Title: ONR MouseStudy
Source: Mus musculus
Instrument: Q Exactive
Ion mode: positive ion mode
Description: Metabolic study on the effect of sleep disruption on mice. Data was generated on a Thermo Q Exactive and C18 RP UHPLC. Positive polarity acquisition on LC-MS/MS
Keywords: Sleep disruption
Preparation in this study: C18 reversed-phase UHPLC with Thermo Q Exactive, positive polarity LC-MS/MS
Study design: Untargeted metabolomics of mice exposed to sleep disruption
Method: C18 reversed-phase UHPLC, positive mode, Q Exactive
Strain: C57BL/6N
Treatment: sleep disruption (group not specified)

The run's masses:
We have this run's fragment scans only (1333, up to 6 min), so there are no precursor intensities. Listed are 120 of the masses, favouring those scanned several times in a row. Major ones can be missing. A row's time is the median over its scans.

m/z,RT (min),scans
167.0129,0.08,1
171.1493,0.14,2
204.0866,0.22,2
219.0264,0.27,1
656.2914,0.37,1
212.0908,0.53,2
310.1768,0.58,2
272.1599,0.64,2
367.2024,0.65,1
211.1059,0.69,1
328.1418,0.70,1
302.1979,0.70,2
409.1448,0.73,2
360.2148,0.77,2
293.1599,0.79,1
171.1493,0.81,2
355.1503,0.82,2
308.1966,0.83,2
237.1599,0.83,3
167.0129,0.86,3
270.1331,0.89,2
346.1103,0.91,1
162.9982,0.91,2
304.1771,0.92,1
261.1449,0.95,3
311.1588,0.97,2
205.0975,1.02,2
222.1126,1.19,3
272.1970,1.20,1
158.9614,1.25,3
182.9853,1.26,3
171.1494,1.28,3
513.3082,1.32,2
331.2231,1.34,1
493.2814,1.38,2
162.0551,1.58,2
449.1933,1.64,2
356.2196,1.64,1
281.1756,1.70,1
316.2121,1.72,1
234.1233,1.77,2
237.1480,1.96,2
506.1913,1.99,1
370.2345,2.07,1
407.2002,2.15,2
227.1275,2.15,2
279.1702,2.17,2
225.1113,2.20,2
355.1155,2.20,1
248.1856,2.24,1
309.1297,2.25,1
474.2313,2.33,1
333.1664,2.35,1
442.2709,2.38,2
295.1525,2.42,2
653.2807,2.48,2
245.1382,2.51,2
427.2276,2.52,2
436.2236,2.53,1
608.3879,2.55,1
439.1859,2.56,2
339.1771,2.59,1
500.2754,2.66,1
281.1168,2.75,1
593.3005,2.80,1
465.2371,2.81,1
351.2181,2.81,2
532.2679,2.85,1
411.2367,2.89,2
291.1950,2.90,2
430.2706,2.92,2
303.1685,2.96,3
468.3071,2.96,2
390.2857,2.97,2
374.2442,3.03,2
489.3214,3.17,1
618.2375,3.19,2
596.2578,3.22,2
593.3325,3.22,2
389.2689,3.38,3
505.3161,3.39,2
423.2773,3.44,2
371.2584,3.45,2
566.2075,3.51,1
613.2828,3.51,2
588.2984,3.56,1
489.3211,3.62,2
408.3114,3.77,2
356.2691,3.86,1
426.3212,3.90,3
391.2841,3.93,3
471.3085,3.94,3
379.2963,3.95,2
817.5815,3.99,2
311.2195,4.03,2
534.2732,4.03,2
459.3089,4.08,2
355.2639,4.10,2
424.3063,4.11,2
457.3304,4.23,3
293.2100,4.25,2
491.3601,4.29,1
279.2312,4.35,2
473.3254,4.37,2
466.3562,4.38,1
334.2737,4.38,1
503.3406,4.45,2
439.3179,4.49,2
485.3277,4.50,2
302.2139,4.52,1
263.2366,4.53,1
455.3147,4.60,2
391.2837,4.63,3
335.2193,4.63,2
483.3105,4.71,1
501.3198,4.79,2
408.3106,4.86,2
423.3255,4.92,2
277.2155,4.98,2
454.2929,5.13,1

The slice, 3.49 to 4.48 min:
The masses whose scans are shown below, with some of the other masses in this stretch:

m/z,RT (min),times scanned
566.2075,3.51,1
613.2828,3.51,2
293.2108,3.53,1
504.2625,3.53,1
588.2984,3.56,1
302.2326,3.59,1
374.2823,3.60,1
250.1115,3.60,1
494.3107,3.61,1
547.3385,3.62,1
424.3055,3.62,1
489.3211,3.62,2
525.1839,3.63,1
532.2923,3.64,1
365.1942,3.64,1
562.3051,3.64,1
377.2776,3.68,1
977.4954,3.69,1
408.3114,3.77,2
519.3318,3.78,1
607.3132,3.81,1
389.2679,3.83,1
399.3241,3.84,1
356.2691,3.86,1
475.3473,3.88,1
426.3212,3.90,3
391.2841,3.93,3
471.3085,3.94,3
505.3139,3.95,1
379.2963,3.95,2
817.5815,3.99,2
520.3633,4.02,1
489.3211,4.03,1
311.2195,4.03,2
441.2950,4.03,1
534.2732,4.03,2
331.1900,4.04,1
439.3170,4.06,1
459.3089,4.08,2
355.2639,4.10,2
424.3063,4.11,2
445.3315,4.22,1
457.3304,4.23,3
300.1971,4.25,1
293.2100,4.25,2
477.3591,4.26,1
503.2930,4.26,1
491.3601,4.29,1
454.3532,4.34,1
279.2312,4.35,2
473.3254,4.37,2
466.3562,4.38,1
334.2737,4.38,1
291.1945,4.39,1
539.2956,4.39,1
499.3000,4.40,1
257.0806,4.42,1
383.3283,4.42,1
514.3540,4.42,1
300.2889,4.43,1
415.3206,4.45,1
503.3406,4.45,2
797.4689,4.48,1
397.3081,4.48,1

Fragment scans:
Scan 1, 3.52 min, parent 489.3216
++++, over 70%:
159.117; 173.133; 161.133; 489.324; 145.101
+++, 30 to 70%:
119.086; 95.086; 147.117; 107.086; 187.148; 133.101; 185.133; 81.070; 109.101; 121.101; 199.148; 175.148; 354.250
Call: Likely formula C29H44O6 ([M+H]+, ion C29H45O6+). (p = 0.80).
Structure candidates for C29H44O6 [M+H]+, most likely first:
- CC1(C)CCC2(C(=O)O)CCC3=C(CCC4C3(C)CCC3C4(C)CC(O)C(O)C3(C)C(=O)O)C2C1, p=0.28
- something else, p=0.72
Fragment ions:
- 81.070: C6H9+
- 95.086: C7H11+
- 107.086: C8H11+
- 109.101: C8H13+
- 119.086: C9H11+
- 133.101: C10H13+
- 145.101: C11H13+
- 147.117: C11H15+
- 159.117: C12H15+
- 161.133: C12H17+
- 173.133: C13H17+
- 175.148: C13H19+
- 185.133: C14H17+
- 187.148: C14H19+
- 199.148: C15H19+
- 489.324: precursor

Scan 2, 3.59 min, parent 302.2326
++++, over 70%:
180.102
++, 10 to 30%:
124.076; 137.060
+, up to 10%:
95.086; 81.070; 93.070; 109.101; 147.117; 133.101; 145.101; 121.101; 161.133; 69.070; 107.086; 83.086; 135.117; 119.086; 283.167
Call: Tentative composition C16H32NO4+. This spectrum alone may not be enough to confirm it. Much of the strong signal is not assigned to this ion.

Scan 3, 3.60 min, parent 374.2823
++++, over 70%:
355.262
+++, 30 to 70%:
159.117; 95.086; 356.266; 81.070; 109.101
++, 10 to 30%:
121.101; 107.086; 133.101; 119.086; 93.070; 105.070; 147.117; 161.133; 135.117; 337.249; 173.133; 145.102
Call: Formula candidates: C22H36N3O2+, score 0.38. Small ions: 173.133 C13H17+, 161.133 C12H17+, 159.117 C12H15+, 147.117 C11H15+, 145.102 C11H13+, 135.117 C10H15+, 133.101 C10H13+, 119.086 C9H11+, 109.101 C8H13+, 107.086 C8H11+, 105.070 C8H9+, 95.086 C7H11+, 93.070 C7H9+, 81.070 C6H9+.

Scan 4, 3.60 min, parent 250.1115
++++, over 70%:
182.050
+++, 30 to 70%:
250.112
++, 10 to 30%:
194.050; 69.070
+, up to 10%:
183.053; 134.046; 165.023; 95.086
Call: [M+H]+ of C11H15N5S; best candidate, uncertain: N-(3-methylbut-2-enyl)-2-methylsulfanyl-7H-purin-6-amine, CSc1nc(NCC=C(C)C)c2[nH]cnc2n1. (p = 0.62).
Structure candidates for C11H15N5S [M+H]+, most likely first:
- N-(3-methylbut-2-enyl)-2-methylsulfanyl-7H-purin-6-amine, CSc1nc(NCC=C(C)C)c2[nH]cnc2n1, p=0.62
- something else, p=0.38
Fragment ions:
- 69.070: C5H9+
- 182.050: C6H8N5S+
- 194.050: C7H8N5S+
- 250.112: precursor

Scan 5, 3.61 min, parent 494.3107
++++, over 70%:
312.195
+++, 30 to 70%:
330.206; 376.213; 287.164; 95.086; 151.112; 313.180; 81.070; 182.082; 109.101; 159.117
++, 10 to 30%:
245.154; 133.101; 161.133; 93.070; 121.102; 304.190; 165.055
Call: Likely formula C27H43NO7 ([M+H]+, ion C27H44NO7+). (p = 0.70).
Fragment ions:
- 81.070: C6H9+
- 93.070: C7H9+
- 95.086: C7H11+
- 109.101: C8H13+
- 133.101: C10H13+
- 151.112: C10H15O+
- 159.117: C12H15+
- 161.133: C12H17+
- 165.055: C9H9O3+
- 182.082: C9H12NO3+
- 245.154: C16H21O2+
- 287.164: C18H23O3+
- 304.190: C18H26NO3+
- 312.195: C17H28O5+•
- 330.206: C20H28NO3+
- 376.213: C21H30NO5+

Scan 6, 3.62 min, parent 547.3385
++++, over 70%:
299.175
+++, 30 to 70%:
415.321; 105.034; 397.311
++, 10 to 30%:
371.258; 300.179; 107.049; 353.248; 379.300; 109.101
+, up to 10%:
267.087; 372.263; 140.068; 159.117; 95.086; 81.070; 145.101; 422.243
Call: Formula candidates: C30H47N2O7+, score 0.17. Small ions: 159.117 C12H15+, 145.101 C11H13+, 109.101 C8H13+, 95.086 C7H11+, 81.070 C6H9+.

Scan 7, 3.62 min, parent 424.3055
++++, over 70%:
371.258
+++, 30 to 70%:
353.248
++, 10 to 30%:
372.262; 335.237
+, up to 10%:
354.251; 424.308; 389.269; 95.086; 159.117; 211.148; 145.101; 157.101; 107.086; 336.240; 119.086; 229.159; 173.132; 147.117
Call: [M+NH4]+ of C24H38O5; probably 3-Dehydrocholic acid, CC(CCC(=O)O)C1CCC2C3C(O)CC4CC(=O)CCC4(C)C3CC(O)C12C or a near isomer. (p = 0.88). Likely class: Steroids and steroid derivatives.
Structure candidates for C24H38O5 [M+NH4]+, most likely first:
- 3-Dehydrocholic acid, CC(CCC(=O)O)C1CCC2C3C(O)CC4CC(=O)CCC4(C)C3CC(O)C12C, p=0.39
- something else, p=0.61
Fragment ions:
- 95.086: C7H11+
- 159.117: C12H15+
- 335.237: C24H31O+
- 353.248: C24H33O2+
- 371.258: C24H35O3+
- 389.269: C24H37O4+
- 424.308: precursor

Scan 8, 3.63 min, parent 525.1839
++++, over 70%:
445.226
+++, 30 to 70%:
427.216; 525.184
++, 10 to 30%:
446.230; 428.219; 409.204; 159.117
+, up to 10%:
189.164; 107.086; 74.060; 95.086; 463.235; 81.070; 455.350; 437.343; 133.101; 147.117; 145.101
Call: Losses from the precursor: SO3 to 445.226. Small ions: 159.117 C12H15+, 147.117 C11H15+, 145.101 C11H13+, 133.101 C10H13+, 107.086 C8H11+, 95.086 C7H11+, 81.070 C6H9+, 74.060 C3H8NO+.

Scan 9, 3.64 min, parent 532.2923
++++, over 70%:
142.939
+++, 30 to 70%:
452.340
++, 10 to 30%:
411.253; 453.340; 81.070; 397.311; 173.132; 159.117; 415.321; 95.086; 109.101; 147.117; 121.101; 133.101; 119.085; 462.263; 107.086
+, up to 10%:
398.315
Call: Small ions: 173.132 C13H17+, 159.117 C12H15+, 147.117 C11H15+, 133.101 C10H13+, 119.085 C9H11+, 109.101 C8H13+, 107.086 C8H11+, 95.086 C7H11+, 81.070 C6H9+.

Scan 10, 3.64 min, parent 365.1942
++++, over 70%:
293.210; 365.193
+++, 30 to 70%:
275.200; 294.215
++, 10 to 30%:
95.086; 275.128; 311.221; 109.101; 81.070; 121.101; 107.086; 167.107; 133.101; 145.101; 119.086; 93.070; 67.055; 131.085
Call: Small ions: 145.101 C11H13+, 133.101 C10H13+, 131.085 C10H11+, 119.086 C9H11+, 109.101 C8H13+, 107.086 C8H11+, 95.086 C7H11+, 93.070 C7H9+, 81.070 C6H9+, 67.055 C5H7+.

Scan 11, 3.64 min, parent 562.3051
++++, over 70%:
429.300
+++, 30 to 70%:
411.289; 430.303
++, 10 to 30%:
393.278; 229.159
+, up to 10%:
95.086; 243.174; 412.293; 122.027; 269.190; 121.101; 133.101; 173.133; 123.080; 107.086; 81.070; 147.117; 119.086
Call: Likely formula C27H44O9S ([M+NH4]+, ion C27H48NO9S+).

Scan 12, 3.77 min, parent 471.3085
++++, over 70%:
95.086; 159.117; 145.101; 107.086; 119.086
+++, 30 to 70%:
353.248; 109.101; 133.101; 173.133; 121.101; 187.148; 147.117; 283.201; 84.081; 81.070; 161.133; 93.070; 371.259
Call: Small ions: 173.133 C13H17+, 161.133 C12H17+, 159.117 C12H15+, 147.117 C11H15+, 145.101 C11H13+, 133.101 C10H13+, 119.086 C9H11+, 109.101 C8H13+, 107.086 C8H11+, 95.086 C7H11+, 93.070 C7H9+, 84.081 C5H10N+, 81.070 C6H9+. Commonly read as 84.081 (lysine or pipecolate immonium), though other structures fit.

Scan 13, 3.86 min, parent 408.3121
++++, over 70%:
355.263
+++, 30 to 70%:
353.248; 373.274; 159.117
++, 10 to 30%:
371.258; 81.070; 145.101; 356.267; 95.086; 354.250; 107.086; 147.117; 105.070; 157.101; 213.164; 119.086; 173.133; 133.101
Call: [M+NH4]+ of C24H38O4; a weak lead is 7alpha-hydroxy-3-oxo-5beta-cholan-24-oate, CC(CCC(=O)O)C1CCC2C3C(O)CC4CC(=O)CCC4(C)C3CCC12C or something close to it. (p = 0.66). Likely class: Steroids and steroid derivatives.
Fragment ions:
- 81.070: C6H9+
- 95.086: C7H11+
- 105.070: C8H9+
- 107.086: C8H11+
- 119.086: C9H11+
- 133.101: C10H13+
- 145.101: C11H13+
- 147.117: C11H15+
- 157.101: C12H13+
- 159.117: C12H15+
- 173.133: C13H17+
- 213.164: C16H21+
- 355.263: C24H35O2+
- 373.274: C24H37O3+

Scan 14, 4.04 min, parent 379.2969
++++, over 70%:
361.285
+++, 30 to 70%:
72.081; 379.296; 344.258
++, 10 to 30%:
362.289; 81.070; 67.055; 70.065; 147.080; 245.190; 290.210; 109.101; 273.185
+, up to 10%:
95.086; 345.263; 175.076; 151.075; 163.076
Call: Tentative composition C22H39N2O3+. (p = 0.79).
Fragment ions:
- 67.055: C5H7+
- 70.065: C4H8N+
- 72.081: C4H10N+
- 81.070: C6H9+
- 95.086: C7H11+
- 109.101: C8H13+
- 147.080: C10H11O+
- 151.075: C9H11O2+
- 163.076: C10H11O2+
- 175.076: C11H11O2+
- 245.190: C17H25O+
- 290.210: C18H28NO2+
- 344.258: C22H34NO2+
- 361.285: C22H37N2O2+
- 379.296: precursor

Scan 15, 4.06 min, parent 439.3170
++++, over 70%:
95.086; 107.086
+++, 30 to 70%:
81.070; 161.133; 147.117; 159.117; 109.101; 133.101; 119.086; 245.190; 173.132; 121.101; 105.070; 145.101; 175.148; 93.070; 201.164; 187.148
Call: Precursor ion composition C24H43N2O5+; no structure assigned.
Fragment ions:
- 81.070: C6H9+
- 93.070: C7H9+
- 95.086: C7H11+
- 105.070: C8H9+
- 107.086: C8H11+
- 109.101: C8H13+
- 119.086: C9H11+
- 133.101: C10H13+
- 145.101: C11H13+
- 147.117: C11H15+
- 159.117: C12H15+
- 161.133: C12H17+
- 173.132: C13H17+
- 175.148: C13H19+
- 187.148: C14H19+
- 201.164: C15H21+
- 245.190: C17H25O+

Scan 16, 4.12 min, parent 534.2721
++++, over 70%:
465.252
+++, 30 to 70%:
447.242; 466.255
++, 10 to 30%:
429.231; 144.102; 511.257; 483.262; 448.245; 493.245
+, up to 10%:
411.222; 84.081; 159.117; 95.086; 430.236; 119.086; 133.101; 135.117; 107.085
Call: Formula candidates: C25H44NO9S+, score 0.15. Small ions: 159.117 C12H15+, 95.086 C7H11+, 84.081 C5H10N+.

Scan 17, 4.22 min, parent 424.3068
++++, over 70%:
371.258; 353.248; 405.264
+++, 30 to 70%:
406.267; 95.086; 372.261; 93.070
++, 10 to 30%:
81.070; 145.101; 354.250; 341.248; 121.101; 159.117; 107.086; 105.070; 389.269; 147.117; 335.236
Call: [M+NH4]+ of C24H38O5; probably 3-Dehydrocholic acid, CC(CCC(=O)O)C1CCC2C3C(O)CC4CC(=O)CCC4(C)C3CC(O)C12C or a near isomer. (p = 0.77). Likely class: Steroids and steroid derivatives. This scan alone may not settle the call.
Structure candidates for C24H38O5 [M+NH4]+, most likely first:
- 3-Dehydrocholic acid, CC(CCC(=O)O)C1CCC2C3C(O)CC4CC(=O)CCC4(C)C3CC(O)C12C, p=0.16
- something else, p=0.84
Fragment ions:
- 81.070: C6H9+
- 93.070: C7H9+
- 95.086: C7H11+
- 105.070: C8H9+
- 107.086: C8H11+
- 145.101: C11H13+
- 147.117: C11H15+
- 159.117: C12H15+
- 335.236: C24H31O+
- 341.248: C23H33O2+
- 353.248: C24H33O2+
- 371.258: C24H35O3+
- 389.269: C24H37O4+

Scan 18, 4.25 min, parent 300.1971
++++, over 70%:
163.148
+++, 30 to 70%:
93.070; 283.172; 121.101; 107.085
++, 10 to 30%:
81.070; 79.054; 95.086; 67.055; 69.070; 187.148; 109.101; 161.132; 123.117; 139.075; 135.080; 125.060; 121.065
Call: Composition C16H30NO2S+; not identified further. (p = 0.93).
Fragment ions:
- 67.055: C5H7+
- 69.070: C5H9+
- 79.054: C6H7+
- 81.070: C6H9+
- 93.070: C7H9+
- 95.086: C7H11+
- 107.085: C8H11+
- 109.101: C8H13+
- 121.065: C8H9O+
- 123.117: C9H15+
- 125.060: C7H9O2+
- 135.080: C9H11O+
- 139.075: C8H11O2+
- 161.132: C12H17+
- 163.148: C12H19+
- 187.148: C14H19+
- 283.172: C16H27O2S+

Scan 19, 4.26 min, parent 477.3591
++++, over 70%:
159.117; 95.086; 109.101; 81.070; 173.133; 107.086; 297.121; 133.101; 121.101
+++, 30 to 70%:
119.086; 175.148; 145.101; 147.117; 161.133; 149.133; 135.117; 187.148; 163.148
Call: Tentative composition C29H49O5+. This scan alone may not settle the call. (p = 0.62).
Fragment ions:
- 81.070: C6H9+
- 95.086: C7H11+
- 107.086: C8H11+
- 109.101: C8H13+
- 119.086: C9H11+
- 133.101: C10H13+
- 135.117: C10H15+
- 145.101: C11H13+
- 147.117: C11H15+
- 149.133: C11H17+
- 159.117: C12H15+
- 161.133: C12H17+
- 163.148: C12H19+
- 173.133: C13H17+
- 175.148: C13H19+
- 187.148: C14H19+

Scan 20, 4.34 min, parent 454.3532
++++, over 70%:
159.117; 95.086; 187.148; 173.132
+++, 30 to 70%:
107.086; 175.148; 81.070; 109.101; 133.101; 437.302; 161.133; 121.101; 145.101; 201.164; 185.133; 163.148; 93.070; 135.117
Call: Tentative composition C26H48NO5+. (p = 0.88).
Structure candidates for C26H44O5 [M+NH4]+, most likely first:
- CCC1C(O)C2C3CCC(C(C)CCC(=O)O)C3(C)CC(O)C2C2(C)CCC(O)CC12, p=0.09
- CCOC(=O)CCC(C)C1CCC2C3C(O)C(O)C4CC(O)CCC4(C)C3CCC12C, p=0.07
- something else, p=0.84
Fragment ions:
- 81.070: C6H9+
- 93.070: C7H9+
- 95.086: C7H11+
- 107.086: C8H11+
- 109.101: C8H13+
- 133.101: C10H13+
- 135.117: C10H15+
- 145.101: C11H13+
- 159.117: C12H15+
- 161.133: C12H17+
- 163.148: C12H19+
- 173.132: C13H17+
- 175.148: C13H19+
- 185.133: C14H17+
- 187.148: C14H19+
- 201.164: C15H21+

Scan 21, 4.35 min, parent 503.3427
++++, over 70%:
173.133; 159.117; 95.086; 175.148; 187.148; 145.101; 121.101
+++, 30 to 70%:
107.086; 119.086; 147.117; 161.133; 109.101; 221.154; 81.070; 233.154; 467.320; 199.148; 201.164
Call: Losses from the precursor: 2 H2O to 467.320. Small ions: 173.133 C13H17+, 161.133 C12H17+, 159.117 C12H15+, 147.117 C11H15+, 145.101 C11H13+, 119.086 C9H11+, 109.101 C8H13+, 107.086 C8H11+, 95.086 C7H11+, 81.070 C6H9+.

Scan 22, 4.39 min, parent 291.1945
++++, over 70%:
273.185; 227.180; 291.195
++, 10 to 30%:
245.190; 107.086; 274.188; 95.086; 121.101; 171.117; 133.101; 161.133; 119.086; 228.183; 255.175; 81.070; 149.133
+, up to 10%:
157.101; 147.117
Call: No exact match. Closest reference: 12,15-dihydroxy-7-methyl-8-oxabicyclo[11.3.0]hexadeca-2,10-dien-9-one, CC1CCCC=CC2CC(O)CC2C(O)C=CC(=O)O1 ([M+H-H2O]+ 263.1642), shifted by +28.0313 (+C2H4). That gives C18H27O3+. The scaffold is a hypothesis.
Fragment ions:
- 81.070: C6H9+
- 95.086: C7H11+
- 107.086: C8H11+
- 119.086: C9H11+
- 133.101: C10H13+
- 147.117: C11H15+
- 149.133: C11H17+
- 157.101: C12H13+
- 161.133: C12H17+
- 171.117: C13H15+
- 227.180: C17H23+
- 245.190: C17H25O+
- 255.175: C18H23O+
- 273.185: C18H25O2+
- 291.195: precursor

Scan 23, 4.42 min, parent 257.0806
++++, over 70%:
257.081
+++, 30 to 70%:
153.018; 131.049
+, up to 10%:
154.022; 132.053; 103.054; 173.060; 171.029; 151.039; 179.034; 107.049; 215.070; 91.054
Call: Pinocembrin, C15H12O4, [M+H]+, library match (level 2). SMILES O=C1CC(c2ccccc2)Oc2cc(O)cc(O)c21. Class: Phenylpropanoids and polyketides > Flavonoids.
Fragment ions:
- 103.054: C8H7+
- 107.049: C7H7O+
- 131.049: C9H7O+
- 151.039: C8H7O3+
- 153.018: C7H5O4+
- 173.060: C11H9O2+
- 179.034: C9H7O4+
- 215.070: C13H11O3+
- 257.081: precursor

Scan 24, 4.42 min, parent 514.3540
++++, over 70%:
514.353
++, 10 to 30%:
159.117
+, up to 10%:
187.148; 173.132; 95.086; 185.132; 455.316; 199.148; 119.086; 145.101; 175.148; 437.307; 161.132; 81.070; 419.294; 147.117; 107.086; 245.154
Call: Tentative composition C31H48NO5+. This scan alone may not settle the call. (p = 0.73).
Fragment ions:
- 81.070: C6H9+
- 95.086: C7H11+
- 107.086: C8H11+
- 119.086: C9H11+
- 145.101: C11H13+
- 147.117: C11H15+
- 159.117: C12H15+
- 161.132: C12H17+
- 173.132: C13H17+
- 175.148: C13H19+
- 185.132: C14H17+
- 187.148: C14H19+
- 199.148: C15H19+
- 245.154: C16H21O2+
- 419.294: C29H39O2+
- 437.307: C29H41O3+
- 455.316: C29H43O4+
- 514.353: precursor

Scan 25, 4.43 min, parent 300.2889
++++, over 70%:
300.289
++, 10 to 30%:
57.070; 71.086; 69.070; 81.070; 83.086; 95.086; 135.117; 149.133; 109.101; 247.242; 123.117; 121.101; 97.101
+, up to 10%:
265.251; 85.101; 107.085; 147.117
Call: Composition C18H38NO2+; not identified further. (p = 1.00).
Fragment ions:
- 57.070: C4H9+
- 69.070: C5H9+
- 71.086: C5H11+
- 81.070: C6H9+
- 83.086: C6H11+
- 85.101: C6H13+
- 95.086: C7H11+
- 97.101: C7H13+
- 107.085: C8H11+
- 109.101: C8H13+
- 123.117: C9H15+
- 135.117: C10H15+
- 147.117: C11H15+
- 149.133: C11H17+
- 247.242: C18H31+
- 265.251: C18H33O+
- 300.289: precursor

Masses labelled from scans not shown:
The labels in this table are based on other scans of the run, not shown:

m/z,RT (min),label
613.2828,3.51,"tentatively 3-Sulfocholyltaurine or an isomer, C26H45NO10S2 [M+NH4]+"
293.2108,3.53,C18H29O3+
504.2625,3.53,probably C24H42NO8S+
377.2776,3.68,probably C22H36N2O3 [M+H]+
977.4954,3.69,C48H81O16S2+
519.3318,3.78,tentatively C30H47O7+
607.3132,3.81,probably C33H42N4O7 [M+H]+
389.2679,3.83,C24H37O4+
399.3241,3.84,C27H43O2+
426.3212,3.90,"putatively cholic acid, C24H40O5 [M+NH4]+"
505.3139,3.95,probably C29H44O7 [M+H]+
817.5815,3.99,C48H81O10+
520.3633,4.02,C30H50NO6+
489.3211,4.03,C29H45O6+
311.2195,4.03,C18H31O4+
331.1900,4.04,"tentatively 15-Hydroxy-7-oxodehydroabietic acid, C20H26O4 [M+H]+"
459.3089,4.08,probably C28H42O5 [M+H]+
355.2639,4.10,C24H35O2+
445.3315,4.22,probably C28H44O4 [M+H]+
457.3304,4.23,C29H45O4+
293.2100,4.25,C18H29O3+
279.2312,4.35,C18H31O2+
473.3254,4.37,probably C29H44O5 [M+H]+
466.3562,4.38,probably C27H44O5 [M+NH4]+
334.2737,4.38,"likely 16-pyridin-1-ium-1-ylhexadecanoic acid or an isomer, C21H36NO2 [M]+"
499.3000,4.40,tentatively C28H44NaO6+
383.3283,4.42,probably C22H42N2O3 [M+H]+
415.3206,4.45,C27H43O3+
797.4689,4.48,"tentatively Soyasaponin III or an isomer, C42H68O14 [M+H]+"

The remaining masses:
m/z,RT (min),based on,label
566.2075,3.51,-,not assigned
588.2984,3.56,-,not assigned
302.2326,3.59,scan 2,tentatively C16H32NO4+ (the spectrum may be mixed)
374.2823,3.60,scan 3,not assigned
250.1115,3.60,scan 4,"tentatively N-(3-methylbut-2-enyl)-2-methylsulfanyl-7H-purin-6-amine, C11H15N5S [M+H]+"
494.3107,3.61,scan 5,probably C27H43NO7 [M+H]+
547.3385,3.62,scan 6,not assigned
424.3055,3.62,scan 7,"likely 3-Dehydrocholic acid or an isomer, C24H38O5 [M+NH4]+"
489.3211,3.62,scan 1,probably C29H44O6 [M+H]+
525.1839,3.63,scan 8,not assigned
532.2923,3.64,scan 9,not assigned
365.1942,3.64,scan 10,not assigned
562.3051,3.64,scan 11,probably C27H44O9S [M+NH4]+
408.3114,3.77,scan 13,"tentatively 7alpha-hydroxy-3-oxo-5beta-cholan-24-oate or an isomer, C24H38O4 [M+NH4]+"
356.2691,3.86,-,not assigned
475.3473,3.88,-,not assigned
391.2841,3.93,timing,probably [M+H-H2O]+ of the molecule that gives 426.3212 (putatively cholic acid)
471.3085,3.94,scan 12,not assigned
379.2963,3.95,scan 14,tentatively C22H39N2O3+
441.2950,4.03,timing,probably [M+H-H2O]+ of the molecule that gives 459.3089 (C28H42O5)
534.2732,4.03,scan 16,not assigned
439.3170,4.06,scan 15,C24H43N2O5+
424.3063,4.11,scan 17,"likely 3-Dehydrocholic acid or an isomer, C24H38O5 [M+NH4]+"
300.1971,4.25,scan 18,C16H30NO2S+
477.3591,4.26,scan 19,tentatively C29H49O5+
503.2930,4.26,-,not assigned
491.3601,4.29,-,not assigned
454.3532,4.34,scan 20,tentatively C26H48NO5+
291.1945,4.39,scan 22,C18H27O3+
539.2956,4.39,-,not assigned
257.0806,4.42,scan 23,"putatively Pinocembrin, C15H12O4 [M+H]+"
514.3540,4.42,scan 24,tentatively C31H48NO5+
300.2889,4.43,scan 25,C18H38NO2+
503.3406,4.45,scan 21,not assigned
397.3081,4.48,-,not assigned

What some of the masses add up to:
- At 3.90 min, 2 masses probably come from one molecule, putatively cholic acid (C24H40O5): 426.3212 [M+NH4]+ and 391.2841 [M+H-H2O]+.
- At 4.08 min, 2 masses probably come from one molecule, C28H42O5: 459.3089 [M+H]+ and 441.2950 [M+H-H2O]+.